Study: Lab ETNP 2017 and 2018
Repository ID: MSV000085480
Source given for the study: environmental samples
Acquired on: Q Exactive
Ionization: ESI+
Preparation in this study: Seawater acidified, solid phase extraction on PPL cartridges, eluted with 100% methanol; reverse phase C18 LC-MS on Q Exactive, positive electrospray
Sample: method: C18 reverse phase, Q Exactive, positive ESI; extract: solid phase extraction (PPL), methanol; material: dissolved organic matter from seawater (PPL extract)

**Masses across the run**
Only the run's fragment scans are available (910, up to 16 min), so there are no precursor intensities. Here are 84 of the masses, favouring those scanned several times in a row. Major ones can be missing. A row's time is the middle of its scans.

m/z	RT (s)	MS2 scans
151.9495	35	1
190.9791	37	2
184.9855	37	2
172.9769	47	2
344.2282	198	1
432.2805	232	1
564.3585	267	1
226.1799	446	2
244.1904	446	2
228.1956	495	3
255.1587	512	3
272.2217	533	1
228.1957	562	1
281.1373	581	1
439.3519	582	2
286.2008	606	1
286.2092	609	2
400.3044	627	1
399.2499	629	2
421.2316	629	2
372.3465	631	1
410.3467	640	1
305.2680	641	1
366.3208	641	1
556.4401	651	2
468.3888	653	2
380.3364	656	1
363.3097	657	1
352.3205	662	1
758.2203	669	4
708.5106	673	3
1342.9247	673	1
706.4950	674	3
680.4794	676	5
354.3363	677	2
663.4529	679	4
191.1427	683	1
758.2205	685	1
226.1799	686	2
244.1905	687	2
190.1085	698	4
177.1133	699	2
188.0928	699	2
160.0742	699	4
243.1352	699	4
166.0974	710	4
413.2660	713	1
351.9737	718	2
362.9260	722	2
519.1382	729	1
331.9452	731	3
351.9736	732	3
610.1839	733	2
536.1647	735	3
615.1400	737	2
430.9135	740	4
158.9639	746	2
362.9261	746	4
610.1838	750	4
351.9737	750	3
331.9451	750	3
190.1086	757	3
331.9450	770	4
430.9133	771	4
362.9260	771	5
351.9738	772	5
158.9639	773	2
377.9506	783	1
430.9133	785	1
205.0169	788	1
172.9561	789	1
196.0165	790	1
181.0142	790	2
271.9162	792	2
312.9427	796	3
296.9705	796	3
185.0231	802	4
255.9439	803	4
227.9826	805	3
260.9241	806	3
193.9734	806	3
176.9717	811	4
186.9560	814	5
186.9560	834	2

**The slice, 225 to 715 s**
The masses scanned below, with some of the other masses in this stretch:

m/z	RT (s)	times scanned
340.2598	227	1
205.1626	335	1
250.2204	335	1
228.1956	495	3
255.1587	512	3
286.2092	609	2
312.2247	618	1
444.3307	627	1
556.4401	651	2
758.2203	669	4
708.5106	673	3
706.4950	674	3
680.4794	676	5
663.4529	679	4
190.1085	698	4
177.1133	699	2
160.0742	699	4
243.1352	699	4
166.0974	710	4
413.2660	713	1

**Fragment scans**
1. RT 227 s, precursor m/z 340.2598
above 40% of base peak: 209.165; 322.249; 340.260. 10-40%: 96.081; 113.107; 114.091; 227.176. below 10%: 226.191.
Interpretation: Likely O=C1CCCCCNC(=O)CCCCCNC(=O)CCCCCN1 (C18H33N3O3, [M+H]+).
Peak formulas, by exact mass:
340.260 C18H34N3O3+ (precursor)
322.249 C18H32N3O2+ (H2O lost)
227.176 C12H23N2O2+ (C6H11NO lost)
226.191 C12H24N3O+ (C6H10O2 lost)
209.165 C12H21N2O+ (C6H13NO2 lost)
114.091 C6H12NO+
113.107 C6H13N2+
96.081 C6H10N+
Structure candidates for C18H33N3O3 [M+H]+, most likely first:
O=C1CCCCCNC(=O)CCCCCNC(=O)CCCCCN1: 0.75
something else: 0.25

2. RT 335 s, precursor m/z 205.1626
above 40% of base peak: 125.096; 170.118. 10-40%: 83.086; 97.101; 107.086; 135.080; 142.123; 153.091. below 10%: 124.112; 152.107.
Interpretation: No confident formula. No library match.

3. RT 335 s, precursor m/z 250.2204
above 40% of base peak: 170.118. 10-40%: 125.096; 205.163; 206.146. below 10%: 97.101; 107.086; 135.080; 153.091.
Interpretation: Precursor loses C2H7N to 205.163. No confident formula. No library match.

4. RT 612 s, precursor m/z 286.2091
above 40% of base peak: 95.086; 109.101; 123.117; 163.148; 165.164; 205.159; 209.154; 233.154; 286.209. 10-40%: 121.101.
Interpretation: Best ion formula, uncertain: C16H29O4+. The selected precursor is its M+1 isotope peak.

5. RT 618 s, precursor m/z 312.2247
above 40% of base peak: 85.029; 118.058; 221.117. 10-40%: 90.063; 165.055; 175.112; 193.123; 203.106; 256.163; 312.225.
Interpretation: Precursor loses C4H8 to 256.163. Fragments with one fitting formula: 85.029 C4H5O2+. No confident formula. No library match.

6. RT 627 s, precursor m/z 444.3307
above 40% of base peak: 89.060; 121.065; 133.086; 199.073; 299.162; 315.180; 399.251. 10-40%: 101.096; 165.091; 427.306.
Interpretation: Tentatively CC(C)(C)CC(C)(C)c1ccc(OCCOCCOCCOCCOCCO)cc1 or a related isomer (C24H42O6, [M+NH4]+).
Peak formulas, by exact mass:
427.306 C24H43O6+ (NH3 lost)
315.180 C16H27O6+ (C8H19N lost)
165.091 C10H13O2+
121.065 C8H9O+
101.096 C6H13O+
Structure candidates for C24H42O6 [M+NH4]+, most likely first:
CC(C)(C)CC(C)(C)c1ccc(OCCOCCOCCOCCOCCO)cc1: 0.35
something else: 0.65

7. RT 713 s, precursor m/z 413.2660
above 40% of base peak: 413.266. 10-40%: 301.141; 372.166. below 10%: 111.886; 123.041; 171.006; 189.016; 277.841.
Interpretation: Tentatively Diisooctyl phthalate, CC(C)CCCCCOC(=O)c1ccccc1C(=O)OCCCCCC(C)C or a related isomer (C24H38O4, [M+Na]+). Likely class: Benzene and substituted derivatives.
Peak formulas, by exact mass:
413.266 C24H38NaO4+ (precursor)
301.141 C16H22NaO4+ (C8H16 lost)
189.016 C8H6NaO4+
123.041 C5H8NaO2+

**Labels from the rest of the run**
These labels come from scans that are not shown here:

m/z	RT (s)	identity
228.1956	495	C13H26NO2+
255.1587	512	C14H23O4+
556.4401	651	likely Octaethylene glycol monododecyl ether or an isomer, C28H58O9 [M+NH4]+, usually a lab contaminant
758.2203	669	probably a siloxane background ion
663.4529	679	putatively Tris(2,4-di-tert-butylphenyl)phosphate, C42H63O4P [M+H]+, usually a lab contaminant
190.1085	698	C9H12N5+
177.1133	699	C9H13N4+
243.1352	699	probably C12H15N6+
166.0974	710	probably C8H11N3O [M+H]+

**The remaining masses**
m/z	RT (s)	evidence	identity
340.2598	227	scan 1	likely O=C1CCCCCNC(=O)CCCCCNC(=O)CCCCCN1, C18H33N3O3 [M+H]+, usually a lab contaminant
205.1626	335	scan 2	not assigned
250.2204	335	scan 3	not assigned
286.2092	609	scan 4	perhaps an isotope peak of C16H29O4+
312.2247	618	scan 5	not assigned
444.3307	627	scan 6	tentatively CC(C)(C)CC(C)(C)c1ccc(OCCOCCOCCOCCOCCO)cc1 or an isomer, C24H42O6 [M+NH4]+, usually a lab contaminant
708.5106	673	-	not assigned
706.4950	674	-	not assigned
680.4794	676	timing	probably [M+NH4]+ of the molecule that gives 663.4529 (putatively Tris(2,4-di-tert-butylphenyl)phosphate), usually a lab contaminant
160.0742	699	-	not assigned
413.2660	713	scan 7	tentatively Diisooctyl phthalate or an isomer, C24H38O4 [M+Na]+, usually a lab contaminant

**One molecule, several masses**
- At 679 s, 2 masses probably come from one molecule, putatively Tris(2,4-di-tert-butylphenyl)phosphate (C42H63O4P), usually a lab contaminant: 663.4529 [M+H]+ and 680.4794 [M+NH4]+.